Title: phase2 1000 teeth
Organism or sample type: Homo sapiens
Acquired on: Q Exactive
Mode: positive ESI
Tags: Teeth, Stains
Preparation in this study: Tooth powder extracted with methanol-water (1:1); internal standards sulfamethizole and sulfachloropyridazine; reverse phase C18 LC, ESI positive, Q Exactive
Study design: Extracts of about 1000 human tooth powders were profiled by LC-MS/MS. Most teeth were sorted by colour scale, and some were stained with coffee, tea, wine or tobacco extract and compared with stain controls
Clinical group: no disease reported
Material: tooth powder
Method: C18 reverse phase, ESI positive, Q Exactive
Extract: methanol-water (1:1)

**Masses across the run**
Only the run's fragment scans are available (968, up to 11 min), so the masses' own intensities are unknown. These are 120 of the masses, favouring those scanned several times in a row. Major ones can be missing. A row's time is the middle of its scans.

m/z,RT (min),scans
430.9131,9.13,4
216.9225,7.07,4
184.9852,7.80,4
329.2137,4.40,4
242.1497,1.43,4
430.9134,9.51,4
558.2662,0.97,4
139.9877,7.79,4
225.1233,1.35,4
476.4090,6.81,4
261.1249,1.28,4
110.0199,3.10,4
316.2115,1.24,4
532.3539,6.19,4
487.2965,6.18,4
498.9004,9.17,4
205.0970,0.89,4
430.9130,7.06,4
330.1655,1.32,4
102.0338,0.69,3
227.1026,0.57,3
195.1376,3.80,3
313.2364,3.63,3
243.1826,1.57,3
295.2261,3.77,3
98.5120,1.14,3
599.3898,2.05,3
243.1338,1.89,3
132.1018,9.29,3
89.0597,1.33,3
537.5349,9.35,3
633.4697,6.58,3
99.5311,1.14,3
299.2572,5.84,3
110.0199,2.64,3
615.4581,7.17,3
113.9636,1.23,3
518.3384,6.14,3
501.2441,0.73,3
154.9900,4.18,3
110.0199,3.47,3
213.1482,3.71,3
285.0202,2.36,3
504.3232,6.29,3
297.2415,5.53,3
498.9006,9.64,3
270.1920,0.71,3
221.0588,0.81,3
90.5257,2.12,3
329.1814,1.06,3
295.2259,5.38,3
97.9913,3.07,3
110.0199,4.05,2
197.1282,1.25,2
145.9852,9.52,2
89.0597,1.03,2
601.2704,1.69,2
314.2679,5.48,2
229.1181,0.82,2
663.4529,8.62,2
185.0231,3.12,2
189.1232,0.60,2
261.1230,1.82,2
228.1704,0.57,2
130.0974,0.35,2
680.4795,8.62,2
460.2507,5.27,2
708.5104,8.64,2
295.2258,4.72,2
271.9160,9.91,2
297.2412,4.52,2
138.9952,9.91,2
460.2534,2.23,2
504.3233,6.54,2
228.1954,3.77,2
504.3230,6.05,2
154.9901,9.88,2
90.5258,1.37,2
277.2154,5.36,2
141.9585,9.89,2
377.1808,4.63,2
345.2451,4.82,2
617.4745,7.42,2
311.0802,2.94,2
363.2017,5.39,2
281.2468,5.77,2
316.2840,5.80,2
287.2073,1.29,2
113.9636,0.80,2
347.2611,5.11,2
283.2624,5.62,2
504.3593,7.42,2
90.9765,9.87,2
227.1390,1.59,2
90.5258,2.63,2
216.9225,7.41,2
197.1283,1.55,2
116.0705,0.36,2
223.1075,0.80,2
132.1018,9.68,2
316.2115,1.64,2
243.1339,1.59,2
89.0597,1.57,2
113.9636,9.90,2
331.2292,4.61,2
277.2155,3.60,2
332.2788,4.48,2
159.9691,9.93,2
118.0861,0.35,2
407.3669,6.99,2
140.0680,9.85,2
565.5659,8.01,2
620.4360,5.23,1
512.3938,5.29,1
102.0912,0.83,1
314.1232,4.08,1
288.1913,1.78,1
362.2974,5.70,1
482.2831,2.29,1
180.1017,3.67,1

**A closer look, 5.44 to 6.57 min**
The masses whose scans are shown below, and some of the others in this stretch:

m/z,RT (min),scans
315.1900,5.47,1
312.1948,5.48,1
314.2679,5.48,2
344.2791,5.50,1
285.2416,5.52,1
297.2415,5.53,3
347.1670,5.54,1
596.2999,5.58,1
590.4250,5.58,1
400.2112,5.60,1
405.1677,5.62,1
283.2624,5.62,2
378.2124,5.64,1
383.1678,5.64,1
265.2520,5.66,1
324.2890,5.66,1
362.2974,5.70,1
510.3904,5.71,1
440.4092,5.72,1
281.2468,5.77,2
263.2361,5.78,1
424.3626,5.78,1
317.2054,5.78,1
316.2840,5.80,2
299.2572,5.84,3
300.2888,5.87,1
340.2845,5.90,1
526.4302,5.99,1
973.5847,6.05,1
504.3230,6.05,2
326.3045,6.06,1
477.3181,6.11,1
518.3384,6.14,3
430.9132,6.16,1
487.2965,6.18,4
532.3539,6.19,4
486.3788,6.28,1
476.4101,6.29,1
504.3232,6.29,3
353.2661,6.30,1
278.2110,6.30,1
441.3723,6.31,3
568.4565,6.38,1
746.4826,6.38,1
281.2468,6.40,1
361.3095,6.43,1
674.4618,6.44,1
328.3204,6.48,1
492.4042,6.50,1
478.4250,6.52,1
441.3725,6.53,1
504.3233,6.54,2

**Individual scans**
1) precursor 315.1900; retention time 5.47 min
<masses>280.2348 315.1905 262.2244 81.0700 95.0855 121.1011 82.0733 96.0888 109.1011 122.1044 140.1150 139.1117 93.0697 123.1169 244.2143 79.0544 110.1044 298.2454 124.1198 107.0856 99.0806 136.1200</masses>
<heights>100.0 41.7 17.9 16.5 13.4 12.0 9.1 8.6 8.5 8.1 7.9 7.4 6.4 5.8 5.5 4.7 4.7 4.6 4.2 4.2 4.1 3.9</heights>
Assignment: Tentative composition C18H24N3O2+. The selected precursor is its M+1 isotope peak.

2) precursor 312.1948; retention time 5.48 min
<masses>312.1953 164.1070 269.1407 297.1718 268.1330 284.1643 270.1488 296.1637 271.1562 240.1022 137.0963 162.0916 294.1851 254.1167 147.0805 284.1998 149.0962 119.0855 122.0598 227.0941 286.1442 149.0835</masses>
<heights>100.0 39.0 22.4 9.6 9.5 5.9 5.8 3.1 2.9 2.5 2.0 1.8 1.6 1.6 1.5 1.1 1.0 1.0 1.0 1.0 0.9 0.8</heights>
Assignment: [M+H]+ of C20H25NO2; a weak lead is CC1=CC(=O)C(C(C)C)=CC1=Nc1cc(C(C)C)c(O)cc1C or something close to it. Confidence 0.51.
Structure candidates for C20H25NO2 [M+H]+, most likely first: 0.41 CC1=CC(=O)C(C(C)C)=CC1=Nc1cc(C(C)C)c(O)cc1C; 0.59 not listed
Peak formulas, by exact mass: 137.0963 C9H13O+; 162.0916 C10H12NO+; 164.1070 C10H14NO+; 240.1022 C15H14NO2+; 254.1167 C16H16NO2+; 268.1330 C17H18NO2+; 269.1407 C17H19NO2+•; 270.1488 C17H20NO2+; 284.1643 C18H22NO2+; 294.1851 C20H24NO+; 296.1637 C19H22NO2+; 297.1718 C19H23NO2+•; 312.1953 C20H26NO2+ (precursor)

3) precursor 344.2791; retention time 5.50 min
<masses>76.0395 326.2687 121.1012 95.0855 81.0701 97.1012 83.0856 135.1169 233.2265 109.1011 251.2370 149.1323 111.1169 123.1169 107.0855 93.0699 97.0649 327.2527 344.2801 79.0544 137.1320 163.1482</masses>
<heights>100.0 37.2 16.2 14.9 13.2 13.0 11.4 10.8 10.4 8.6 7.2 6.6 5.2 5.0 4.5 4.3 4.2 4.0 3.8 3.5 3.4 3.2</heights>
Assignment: Composition C19H38NO4+; not identified further. Confidence 1.00.
Peak formulas, by exact mass: 76.0395 C2H6NO2+; 81.0701 C6H9+; 83.0856 C6H11+; 93.0699 C7H9+; 95.0855 C7H11+; 97.0649 C6H9O+; 97.1012 C7H13+; 107.0855 C8H11+; 109.1011 C8H13+; 111.1169 C8H15+; 121.1012 C9H13+; 123.1169 C9H15+; 135.1169 C10H15+; 149.1323 C11H17+; 233.2265 C17H29+; 251.2370 C17H31O+; 326.2687 C19H36NO3+; 344.2801 C19H38NO4+ (precursor)

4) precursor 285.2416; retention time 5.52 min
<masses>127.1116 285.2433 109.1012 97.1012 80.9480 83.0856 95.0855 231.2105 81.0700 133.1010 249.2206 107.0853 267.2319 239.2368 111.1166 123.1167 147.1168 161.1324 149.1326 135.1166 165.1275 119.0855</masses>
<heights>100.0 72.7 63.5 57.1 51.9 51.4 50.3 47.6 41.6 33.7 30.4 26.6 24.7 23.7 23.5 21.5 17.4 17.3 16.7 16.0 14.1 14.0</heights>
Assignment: Composition C17H33O3+; not identified further. Confidence 1.00.
Peak formulas, by exact mass: 81.0700 C6H9+; 83.0856 C6H11+; 95.0855 C7H11+; 97.1012 C7H13+; 107.0853 C8H11+; 109.1012 C8H13+; 111.1166 C8H15+; 119.0855 C9H11+; 123.1167 C9H15+; 127.1116 C8H15O+; 133.1010 C10H13+; 135.1166 C10H15+; 147.1168 C11H15+; 149.1326 C11H17+; 231.2105 C17H27+; 239.2368 C16H31O+; 249.2206 C17H29O+; 267.2319 C17H31O2+; 285.2433 C17H33O3+ (precursor)

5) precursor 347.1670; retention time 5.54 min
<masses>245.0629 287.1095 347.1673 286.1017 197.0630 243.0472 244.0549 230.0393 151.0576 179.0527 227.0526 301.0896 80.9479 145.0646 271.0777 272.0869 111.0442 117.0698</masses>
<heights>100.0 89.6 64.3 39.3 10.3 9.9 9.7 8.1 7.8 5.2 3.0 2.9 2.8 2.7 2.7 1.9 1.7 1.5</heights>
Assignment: Tentative formulas, best first: C20H27O3S+, score 0.50. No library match.

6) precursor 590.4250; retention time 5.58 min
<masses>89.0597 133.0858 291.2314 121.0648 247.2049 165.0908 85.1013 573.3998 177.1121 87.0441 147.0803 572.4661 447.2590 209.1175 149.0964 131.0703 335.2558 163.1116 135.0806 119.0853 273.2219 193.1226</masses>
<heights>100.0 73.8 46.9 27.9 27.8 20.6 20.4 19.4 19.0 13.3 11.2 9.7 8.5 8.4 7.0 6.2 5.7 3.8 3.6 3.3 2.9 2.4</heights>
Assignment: [M+NH4]+ of C31H56O9; a weak lead is CCCCCCCCCc1ccc(OCCOCCOCCOCCOCCOCCOCCOCCO)cc1 or something close to it. Confidence 0.52.
Structure candidates for C31H56O9 [M+NH4]+, most likely first: 0.30 CCCCCCCCCc1ccc(OCCOCCOCCOCCOCCOCCOCCOCCO)cc1; 0.20 CCCCCCC(C)(C)c1ccc(OCCOCCOCCOCCOCCOCCOCCOCCO)cc1; 0.50 not listed
Peak formulas, by exact mass: 85.1013 C6H13+; 87.0441 C4H7O2+; 121.0648 C8H9O+; 131.0703 C6H11O3+; 147.0803 C10H11O+; 149.0964 C10H13O+; 165.0908 C10H13O2+; 209.1175 C12H17O3+; 247.2049 C17H27O+; 291.2314 C19H31O2+; 447.2590 C22H39O9+; 573.3998 C31H57O9+

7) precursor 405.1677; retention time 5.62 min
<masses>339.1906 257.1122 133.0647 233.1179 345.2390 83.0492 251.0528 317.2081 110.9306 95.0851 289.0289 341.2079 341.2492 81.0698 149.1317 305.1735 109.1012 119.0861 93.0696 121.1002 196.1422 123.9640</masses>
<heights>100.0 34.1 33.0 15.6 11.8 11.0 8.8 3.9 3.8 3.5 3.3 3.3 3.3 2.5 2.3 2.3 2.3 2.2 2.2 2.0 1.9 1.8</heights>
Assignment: Tentative composition C23H26NaO5+. A better scan would help confirm this.

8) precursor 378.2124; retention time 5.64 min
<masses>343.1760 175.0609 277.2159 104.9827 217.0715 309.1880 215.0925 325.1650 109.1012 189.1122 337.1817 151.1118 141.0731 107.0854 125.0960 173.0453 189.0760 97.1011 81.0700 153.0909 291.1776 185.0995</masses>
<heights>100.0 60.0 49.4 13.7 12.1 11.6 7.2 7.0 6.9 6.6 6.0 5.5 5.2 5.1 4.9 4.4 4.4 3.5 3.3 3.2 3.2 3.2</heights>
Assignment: Neutral losses: H2O + NH3 to 343.1760. Tentative formulas, best first: C18H36NO3S2+, score 0.84. The first would be C18H35NO3S2 as [M+H]+. Under C18H36NO3S2+: assigned product ions: 343.1760 C18H31O2S2+, 325.1650 C18H29OS2+, 309.1880 C18H29O2S+, 277.2159 C18H29O2+, 217.0715 C10H17OS2+, 215.0925 C11H19S2+, 189.0760 C9H17S2+, 175.0609 C8H15S2+, 173.0453 C8H13S2+, 151.1118 C10H15O+, 141.0731 C8H13S+, 125.0960 C8H13O+, 109.1012 C8H13+, 107.0854 C8H11+, 104.9827 C3H5S2+. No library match.

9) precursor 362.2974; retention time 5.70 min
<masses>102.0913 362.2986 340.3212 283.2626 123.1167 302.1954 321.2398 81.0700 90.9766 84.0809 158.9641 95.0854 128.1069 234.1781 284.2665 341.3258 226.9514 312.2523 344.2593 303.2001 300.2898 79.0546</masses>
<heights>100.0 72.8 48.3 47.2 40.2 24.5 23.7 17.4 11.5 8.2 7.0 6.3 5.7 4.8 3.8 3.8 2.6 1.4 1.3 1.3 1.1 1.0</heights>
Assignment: By mass alone: 128.1069 C7H14NO+, 123.1167 C9H15+, 102.0913 C5H12NO+, 95.0854 C7H11+, 84.0809 C5H10N+, 81.0700 C6H9+. Formula: undetermined. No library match.

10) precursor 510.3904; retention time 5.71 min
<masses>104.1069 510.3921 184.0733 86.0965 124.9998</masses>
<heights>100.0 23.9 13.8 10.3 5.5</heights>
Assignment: Probably LPC O-18:0, C26H56NO6P, as [M+H]+. Confidence 0.76.
Peak formulas, by exact mass: 86.0965 C5H12N+; 104.1069 C5H14NO+; 124.9998 C2H6O4P+; 184.0733 C5H15NO4P+; 510.3921 C26H57NO6P+ (precursor)

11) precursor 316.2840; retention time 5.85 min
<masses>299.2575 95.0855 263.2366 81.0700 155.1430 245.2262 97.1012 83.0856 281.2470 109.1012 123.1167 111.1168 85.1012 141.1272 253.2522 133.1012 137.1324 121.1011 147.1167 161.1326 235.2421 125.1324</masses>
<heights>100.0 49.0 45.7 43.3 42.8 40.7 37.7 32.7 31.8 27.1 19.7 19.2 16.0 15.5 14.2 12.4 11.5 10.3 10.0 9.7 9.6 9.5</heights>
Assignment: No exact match. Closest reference: MG 18:2 ([M+NH4]+ 372.3108), shifted by -56.0262 (-C3H4O). So [M+NH4]+ of C18H34O3. The link is tentative.
Peak formulas, by exact mass: 81.0700 C6H9+; 83.0856 C6H11+; 85.1012 C6H13+; 95.0855 C7H11+; 97.1012 C7H13+; 109.1012 C8H13+; 111.1168 C8H15+; 121.1011 C9H13+; 123.1167 C9H15+; 133.1012 C10H13+; 137.1324 C10H17+; 141.1272 C9H17O+; 147.1167 C11H15+; 155.1430 C10H19O+; 161.1326 C12H17+; 245.2262 C18H29+; 263.2366 C18H31O+; 281.2470 C18H33O2+

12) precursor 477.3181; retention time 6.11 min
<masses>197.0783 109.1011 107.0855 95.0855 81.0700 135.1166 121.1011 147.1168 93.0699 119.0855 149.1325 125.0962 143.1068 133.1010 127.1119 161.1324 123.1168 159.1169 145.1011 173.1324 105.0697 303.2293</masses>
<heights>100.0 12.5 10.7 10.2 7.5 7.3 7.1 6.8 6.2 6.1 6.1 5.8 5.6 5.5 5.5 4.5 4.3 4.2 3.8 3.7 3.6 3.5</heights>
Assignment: Tentative composition C26H46NaO6+. Confidence 0.68.
Peak formulas, by exact mass: 81.0700 C6H9+; 93.0699 C7H9+; 95.0855 C7H11+; 107.0855 C8H11+; 109.1011 C8H13+; 119.0855 C9H11+; 121.1011 C9H13+; 123.1168 C9H15+; 125.0962 C8H13O+; 127.1119 C8H15O+; 133.1010 C10H13+; 135.1166 C10H15+; 143.1068 C8H15O2+; 147.1168 C11H15+; 149.1325 C11H17+; 159.1169 C12H15+; 161.1324 C12H17+; 197.0783 C8H14NaO4+

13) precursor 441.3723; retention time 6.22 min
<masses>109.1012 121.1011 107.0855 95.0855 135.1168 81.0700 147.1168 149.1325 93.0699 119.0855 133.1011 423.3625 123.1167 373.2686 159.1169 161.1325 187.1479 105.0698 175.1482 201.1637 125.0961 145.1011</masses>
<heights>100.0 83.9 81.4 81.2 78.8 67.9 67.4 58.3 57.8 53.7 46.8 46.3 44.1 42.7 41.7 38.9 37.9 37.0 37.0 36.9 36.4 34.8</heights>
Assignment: Composition C30H49O2+; not identified further. Confidence 1.00. Class: Prenol lipids.
Peak formulas, by exact mass: 81.0700 C6H9+; 93.0699 C7H9+; 95.0855 C7H11+; 105.0698 C8H9+; 107.0855 C8H11+; 109.1012 C8H13+; 119.0855 C9H11+; 121.1011 C9H13+; 123.1167 C9H15+; 125.0961 C8H13O+; 133.1011 C10H13+; 135.1168 C10H15+; 145.1011 C11H13+; 147.1168 C11H15+; 149.1325 C11H17+; 159.1169 C12H15+; 161.1325 C12H17+; 175.1482 C13H19+; 187.1479 C14H19+; 201.1637 C15H21+; 423.3625 C30H47O+

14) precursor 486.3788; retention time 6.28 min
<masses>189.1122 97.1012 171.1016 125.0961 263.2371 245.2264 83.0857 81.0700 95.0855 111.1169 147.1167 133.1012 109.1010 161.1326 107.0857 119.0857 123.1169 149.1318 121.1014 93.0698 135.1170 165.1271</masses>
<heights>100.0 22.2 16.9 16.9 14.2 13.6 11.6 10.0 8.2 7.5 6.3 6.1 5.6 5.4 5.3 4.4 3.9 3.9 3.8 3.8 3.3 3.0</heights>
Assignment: Likely formula C27H48O6 ([M+NH4]+, ion C27H52NO6+). Confidence 0.95.
Peak formulas, by exact mass: 81.0700 C6H9+; 83.0857 C6H11+; 95.0855 C7H11+; 97.1012 C7H13+; 107.0857 C8H11+; 109.1010 C8H13+; 111.1169 C8H15+; 119.0857 C9H11+; 125.0961 C8H13O+; 133.1012 C10H13+; 147.1167 C11H15+; 161.1326 C12H17+; 171.1016 C9H15O3+; 189.1122 C9H17O4+; 245.2264 C18H29+; 263.2371 C18H31O+

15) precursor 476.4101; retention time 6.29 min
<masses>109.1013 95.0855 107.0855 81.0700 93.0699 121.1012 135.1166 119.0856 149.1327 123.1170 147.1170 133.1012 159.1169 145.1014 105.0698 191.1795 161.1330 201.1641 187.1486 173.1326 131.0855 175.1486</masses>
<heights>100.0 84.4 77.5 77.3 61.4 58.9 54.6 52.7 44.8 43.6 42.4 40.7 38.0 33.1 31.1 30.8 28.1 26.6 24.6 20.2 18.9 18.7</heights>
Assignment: Likely formula C30H50O3 ([M+NH4]+, ion C30H54NO3+). Confidence 0.91.
Peak formulas, by exact mass: 81.0700 C6H9+; 93.0699 C7H9+; 95.0855 C7H11+; 105.0698 C8H9+; 107.0855 C8H11+; 109.1013 C8H13+; 119.0856 C9H11+; 121.1012 C9H13+; 123.1170 C9H15+; 131.0855 C10H11+; 133.1012 C10H13+; 135.1166 C10H15+; 145.1014 C11H13+; 147.1170 C11H15+; 149.1327 C11H17+; 159.1169 C12H15+; 161.1330 C12H17+; 173.1326 C13H17+; 175.1486 C13H19+; 187.1486 C14H19+; 191.1795 C14H23+; 201.1641 C15H21+

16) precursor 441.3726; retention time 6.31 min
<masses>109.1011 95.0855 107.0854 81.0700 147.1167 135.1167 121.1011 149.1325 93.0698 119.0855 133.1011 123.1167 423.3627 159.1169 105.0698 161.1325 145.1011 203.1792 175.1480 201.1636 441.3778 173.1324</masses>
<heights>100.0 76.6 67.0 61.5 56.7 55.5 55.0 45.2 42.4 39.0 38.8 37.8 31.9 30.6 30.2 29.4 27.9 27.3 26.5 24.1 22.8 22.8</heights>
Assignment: Likely formula C30H48O2 ([M+H]+, ion C30H49O2+). Confidence 0.83. Class: Prenol lipids.
Structure candidates for C30H48O2 [M+H]+, most likely first: 0.08 allobetulone, CC1(C)CCC23CCC4(C)C(CCC5C6(C)CCC(=O)C(C)(C)C6CCC54C)C2C1OC3; 0.06 Canophyllal, CC1C(=O)CCC2C1(C)CCC1C2(C)CCC2(C)C3CC(C)(C)CCC3(C=O)CCC12C; 0.86 not listed
Peak formulas, by exact mass: 81.0700 C6H9+; 93.0698 C7H9+; 95.0855 C7H11+; 105.0698 C8H9+; 107.0854 C8H11+; 109.1011 C8H13+; 119.0855 C9H11+; 121.1011 C9H13+; 123.1167 C9H15+; 133.1011 C10H13+; 135.1167 C10H15+; 145.1011 C11H13+; 147.1167 C11H15+; 149.1325 C11H17+; 159.1169 C12H15+; 161.1325 C12H17+; 173.1324 C13H17+; 175.1480 C13H19+; 201.1636 C15H21+; 203.1792 C15H23+; 423.3627 C30H47O+

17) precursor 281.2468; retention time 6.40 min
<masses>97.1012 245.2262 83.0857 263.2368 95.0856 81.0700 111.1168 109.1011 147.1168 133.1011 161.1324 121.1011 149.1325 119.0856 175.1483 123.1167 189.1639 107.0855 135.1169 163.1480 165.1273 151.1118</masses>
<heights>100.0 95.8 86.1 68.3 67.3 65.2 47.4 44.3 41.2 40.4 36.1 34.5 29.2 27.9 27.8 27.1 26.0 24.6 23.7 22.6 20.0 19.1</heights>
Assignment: Likely formula C18H32O2 ([M+H]+, ion C18H33O2+). Confidence 0.83. Class: Fatty Acyls.
Peak formulas, by exact mass: 81.0700 C6H9+; 83.0857 C6H11+; 95.0856 C7H11+; 97.1012 C7H13+; 107.0855 C8H11+; 109.1011 C8H13+; 111.1168 C8H15+; 119.0856 C9H11+; 121.1011 C9H13+; 123.1167 C9H15+; 133.1011 C10H13+; 135.1169 C10H15+; 147.1168 C11H15+; 149.1325 C11H17+; 151.1118 C10H15O+; 163.1480 C12H19+; 165.1273 C11H17O+; 245.2262 C18H29+; 263.2368 C18H31O+

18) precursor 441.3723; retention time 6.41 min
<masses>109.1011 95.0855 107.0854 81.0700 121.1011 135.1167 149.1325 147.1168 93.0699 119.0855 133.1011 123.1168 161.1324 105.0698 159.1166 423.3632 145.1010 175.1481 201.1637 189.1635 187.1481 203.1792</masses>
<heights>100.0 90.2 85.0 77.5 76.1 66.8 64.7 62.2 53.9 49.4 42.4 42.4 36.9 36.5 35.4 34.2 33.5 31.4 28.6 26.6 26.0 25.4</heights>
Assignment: Composition C30H49O2+; not identified further. Confidence 1.00. Class: Prenol lipids.
Peak formulas, by exact mass: 81.0700 C6H9+; 93.0699 C7H9+; 95.0855 C7H11+; 105.0698 C8H9+; 107.0854 C8H11+; 109.1011 C8H13+; 119.0855 C9H11+; 121.1011 C9H13+; 123.1168 C9H15+; 133.1011 C10H13+; 135.1167 C10H15+; 145.1010 C11H13+; 147.1168 C11H15+; 149.1325 C11H17+; 159.1166 C12H15+; 161.1324 C12H17+; 175.1481 C13H19+; 187.1481 C14H19+; 189.1635 C14H21+; 201.1637 C15H21+; 203.1792 C15H23+; 423.3632 C30H47O+

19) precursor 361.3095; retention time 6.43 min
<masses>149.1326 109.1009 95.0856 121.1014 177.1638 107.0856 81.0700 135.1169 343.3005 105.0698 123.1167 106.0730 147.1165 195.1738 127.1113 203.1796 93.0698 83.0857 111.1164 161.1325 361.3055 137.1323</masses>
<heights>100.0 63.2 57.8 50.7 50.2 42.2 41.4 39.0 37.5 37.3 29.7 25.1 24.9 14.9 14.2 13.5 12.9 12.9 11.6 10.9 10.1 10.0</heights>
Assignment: Composition C24H41O2+; not identified further. Confidence 0.99.
Peak formulas, by exact mass: 81.0700 C6H9+; 83.0857 C6H11+; 93.0698 C7H9+; 95.0856 C7H11+; 105.0698 C8H9+; 107.0856 C8H11+; 109.1009 C8H13+; 111.1164 C8H15+; 121.1014 C9H13+; 123.1167 C9H15+; 127.1113 C8H15O+; 135.1169 C10H15+; 137.1323 C10H17+; 147.1165 C11H15+; 149.1326 C11H17+; 161.1325 C12H17+; 177.1638 C13H21+; 195.1738 C13H23O+; 203.1796 C15H23+; 343.3005 C24H39O+

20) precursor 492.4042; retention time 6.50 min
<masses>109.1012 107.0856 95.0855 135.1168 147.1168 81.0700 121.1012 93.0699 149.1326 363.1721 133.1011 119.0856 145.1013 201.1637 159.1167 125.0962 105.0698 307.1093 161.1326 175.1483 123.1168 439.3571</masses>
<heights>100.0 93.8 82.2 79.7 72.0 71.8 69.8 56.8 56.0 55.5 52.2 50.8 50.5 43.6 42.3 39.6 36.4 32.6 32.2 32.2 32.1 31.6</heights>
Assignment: Likely formula C30H50O4 ([M+NH4]+, ion C30H54NO4+). Confidence 0.79.
Structure candidates for C30H50O4 [M+NH4]+, most likely first: 0.18 eichlerianic acid, C=C(C)C1CCC2(C)C(CCC3C(C4(C)CCC(C(C)(C)O)O4)CCC32C)C1(C)CCC(=O)O; 0.05 CC(C)=CCCC(C)=CCCC(C)=CCCC=C(C)CC=CC1(C)CCC(C(C)(C)OO)OO1; 0.05 C=C(C)C(=O)CCC(C)(O)C1CCC2(C)C1C(O)CC1C3(C)CCC(O)C(C)(C)C3CCC12C; 0.72 not listed
Peak formulas, by exact mass: 81.0700 C6H9+; 93.0699 C7H9+; 95.0855 C7H11+; 105.0698 C8H9+; 107.0856 C8H11+; 109.1012 C8H13+; 119.0856 C9H11+; 121.1012 C9H13+; 123.1168 C9H15+; 125.0962 C8H13O+; 133.1011 C10H13+; 135.1168 C10H15+; 145.1013 C11H13+; 147.1168 C11H15+; 149.1326 C11H17+; 159.1167 C12H15+; 161.1326 C12H17+; 175.1483 C13H19+; 201.1637 C15H21+; 439.3571 C30H47O2+

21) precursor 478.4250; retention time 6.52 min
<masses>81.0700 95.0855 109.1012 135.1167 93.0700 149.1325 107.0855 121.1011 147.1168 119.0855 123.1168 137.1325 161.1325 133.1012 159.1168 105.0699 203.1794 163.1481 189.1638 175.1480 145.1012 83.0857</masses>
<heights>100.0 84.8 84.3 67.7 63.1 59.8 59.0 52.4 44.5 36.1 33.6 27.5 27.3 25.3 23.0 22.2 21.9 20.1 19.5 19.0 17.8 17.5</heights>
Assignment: Level 3: related to the [M+H]+ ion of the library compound, CC(C)CCCC(C)C1CCC2C3CC=C4CC(NC(CO)C(=O)O)CCC4(C)C3CCC12C, with +H4 (+4.0313 Da). Likely C30H55NO3, observed as [M+H]+. The scaffold is a hypothesis.
Peak formulas, by exact mass: 81.0700 C6H9+; 83.0857 C6H11+; 93.0700 C7H9+; 95.0855 C7H11+; 105.0699 C8H9+; 107.0855 C8H11+; 109.1012 C8H13+; 119.0855 C9H11+; 121.1011 C9H13+; 123.1168 C9H15+; 133.1012 C10H13+; 135.1167 C10H15+; 137.1325 C10H17+; 145.1012 C11H13+; 147.1168 C11H15+; 149.1325 C11H17+; 159.1168 C12H15+; 161.1325 C12H17+; 163.1481 C12H19+; 175.1480 C13H19+; 189.1638 C14H21+; 203.1794 C15H23+

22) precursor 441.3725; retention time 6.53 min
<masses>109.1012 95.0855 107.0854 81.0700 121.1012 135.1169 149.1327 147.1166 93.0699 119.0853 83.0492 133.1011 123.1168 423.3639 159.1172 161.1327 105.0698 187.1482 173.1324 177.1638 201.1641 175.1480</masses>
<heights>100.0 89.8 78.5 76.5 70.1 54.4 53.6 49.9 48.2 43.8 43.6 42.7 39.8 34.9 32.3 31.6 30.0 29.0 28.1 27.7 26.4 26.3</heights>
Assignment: Likely formula C30H48O2 ([M+H]+, ion C30H49O2+). Confidence 0.83. Class: Prenol lipids.
Structure candidates for C30H48O2 [M+H]+, most likely first: 0.08 allobetulone, CC1(C)CCC23CCC4(C)C(CCC5C6(C)CCC(=O)C(C)(C)C6CCC54C)C2C1OC3; 0.06 Canophyllal, CC1C(=O)CCC2C1(C)CCC1C2(C)CCC2(C)C3CC(C)(C)CCC3(C=O)CCC12C; 0.86 not listed
Peak formulas, by exact mass: 81.0700 C6H9+; 83.0492 C5H7O+; 93.0699 C7H9+; 95.0855 C7H11+; 105.0698 C8H9+; 107.0854 C8H11+; 109.1012 C8H13+; 119.0853 C9H11+; 121.1012 C9H13+; 123.1168 C9H15+; 133.1011 C10H13+; 135.1169 C10H15+; 147.1166 C11H15+; 149.1327 C11H17+; 159.1172 C12H15+; 161.1327 C12H17+; 173.1324 C13H17+; 175.1480 C13H19+; 177.1638 C13H21+; 187.1482 C14H19+; 201.1641 C15H21+

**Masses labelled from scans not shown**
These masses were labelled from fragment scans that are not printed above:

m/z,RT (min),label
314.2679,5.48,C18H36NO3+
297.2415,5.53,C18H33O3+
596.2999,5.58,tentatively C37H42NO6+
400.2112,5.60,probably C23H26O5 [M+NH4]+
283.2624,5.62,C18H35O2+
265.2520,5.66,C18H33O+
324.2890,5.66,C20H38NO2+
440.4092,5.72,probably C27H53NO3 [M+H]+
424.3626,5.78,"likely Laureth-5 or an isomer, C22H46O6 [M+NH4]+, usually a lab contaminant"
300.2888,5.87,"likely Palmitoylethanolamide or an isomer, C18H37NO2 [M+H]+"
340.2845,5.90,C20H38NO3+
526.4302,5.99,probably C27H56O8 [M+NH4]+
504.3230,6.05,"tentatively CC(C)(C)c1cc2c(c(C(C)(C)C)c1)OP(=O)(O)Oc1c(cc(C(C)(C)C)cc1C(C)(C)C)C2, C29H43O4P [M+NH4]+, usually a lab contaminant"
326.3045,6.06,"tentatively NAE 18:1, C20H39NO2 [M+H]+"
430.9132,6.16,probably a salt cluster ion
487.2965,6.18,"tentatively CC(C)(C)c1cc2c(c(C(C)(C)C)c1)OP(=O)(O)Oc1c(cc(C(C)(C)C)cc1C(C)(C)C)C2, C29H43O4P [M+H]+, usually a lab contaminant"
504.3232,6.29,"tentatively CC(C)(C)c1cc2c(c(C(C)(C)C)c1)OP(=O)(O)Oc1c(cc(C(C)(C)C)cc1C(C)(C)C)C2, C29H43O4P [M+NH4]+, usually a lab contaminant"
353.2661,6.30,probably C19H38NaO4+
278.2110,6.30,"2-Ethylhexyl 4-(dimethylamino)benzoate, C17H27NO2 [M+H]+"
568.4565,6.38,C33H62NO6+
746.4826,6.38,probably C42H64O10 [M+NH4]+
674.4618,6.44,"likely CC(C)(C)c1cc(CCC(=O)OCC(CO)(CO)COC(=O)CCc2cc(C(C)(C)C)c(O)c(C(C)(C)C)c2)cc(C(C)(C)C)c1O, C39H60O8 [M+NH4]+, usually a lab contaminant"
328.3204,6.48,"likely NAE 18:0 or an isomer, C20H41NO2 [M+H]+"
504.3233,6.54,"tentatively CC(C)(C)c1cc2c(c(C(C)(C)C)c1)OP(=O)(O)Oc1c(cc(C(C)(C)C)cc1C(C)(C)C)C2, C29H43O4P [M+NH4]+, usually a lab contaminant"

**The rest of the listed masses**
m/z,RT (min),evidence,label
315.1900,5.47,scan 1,perhaps an isotope peak of C18H24N3O2+
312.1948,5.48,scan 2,"tentatively CC1=CC(=O)C(C(C)C)=CC1=Nc1cc(C(C)C)c(O)cc1C or an isomer, C20H25NO2 [M+H]+"
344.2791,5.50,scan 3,C19H38NO4+
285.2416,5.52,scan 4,C17H33O3+
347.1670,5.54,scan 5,unlabelled
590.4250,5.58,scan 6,"tentatively CCCCCCCCCc1ccc(OCCOCCOCCOCCOCCOCCOCCOCCO)cc1 or an isomer, C31H56O9 [M+NH4]+, usually a lab contaminant"
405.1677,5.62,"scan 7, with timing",probably [M+Na]+ of the molecule that gives 400.2112 (C23H26O5)
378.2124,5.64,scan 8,unlabelled
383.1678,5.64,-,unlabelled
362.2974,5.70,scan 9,unlabelled
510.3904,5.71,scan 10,"likely LPC O-18:0, C26H56NO6P [M+H]+"
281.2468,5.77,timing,probably [M+H-H2O]+ of the molecule that gives 316.2840 (C18H34O3)
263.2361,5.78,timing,probably [M+H-2H2O]+ of the molecule that gives 316.2840 (C18H34O3)
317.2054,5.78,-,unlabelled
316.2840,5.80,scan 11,probably C18H34O3 [M+NH4]+
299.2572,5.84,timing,probably [M+H]+ of the molecule that gives 316.2840 (C18H34O3)
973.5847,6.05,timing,"probably [2M+H]+ of the molecule that gives 504.3230 (C29H43O4P), usually a lab contaminant"
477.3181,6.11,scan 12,tentatively C26H46NaO6+
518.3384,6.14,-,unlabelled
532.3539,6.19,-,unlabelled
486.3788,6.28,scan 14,probably C27H48O6 [M+NH4]+
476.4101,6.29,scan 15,probably C30H50O3 [M+NH4]+
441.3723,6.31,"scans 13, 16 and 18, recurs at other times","probably C30H48O2 [M+H]+ (perhaps background, or a peak's tail)"
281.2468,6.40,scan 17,probably C18H32O2 [M+H]+
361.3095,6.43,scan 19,C24H41O2+
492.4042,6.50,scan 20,probably C30H50O4 [M+NH4]+
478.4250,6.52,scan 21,probably C30H55NO3 [M+H]+
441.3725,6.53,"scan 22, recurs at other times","probably C30H48O2 [M+H]+ (perhaps background, or a peak's tail)"

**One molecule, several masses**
- At 5.60 min, 2 masses probably come from one molecule, C23H26O5: 400.2112 [M+NH4]+ and 405.1677 [M+Na]+.
- At 5.80 min, 4 masses probably come from one molecule, C18H34O3: 316.2840 [M+NH4]+, 299.2572 [M+H]+, 281.2468 [M+H-H2O]+ and 263.2361 [M+H-2H2O]+.
- At 6.05 min, 2 masses probably come from one molecule, tentatively CC(C)(C)c1cc2c(c(C(C)(C)C)c1)OP(=O)(O)Oc1c(cc(C(C)(C)C)cc1C(C)(C)C)C2 (C29H43O4P), usually a lab contaminant: 504.3230 [M+NH4]+ and 973.5847 [2M+H]+.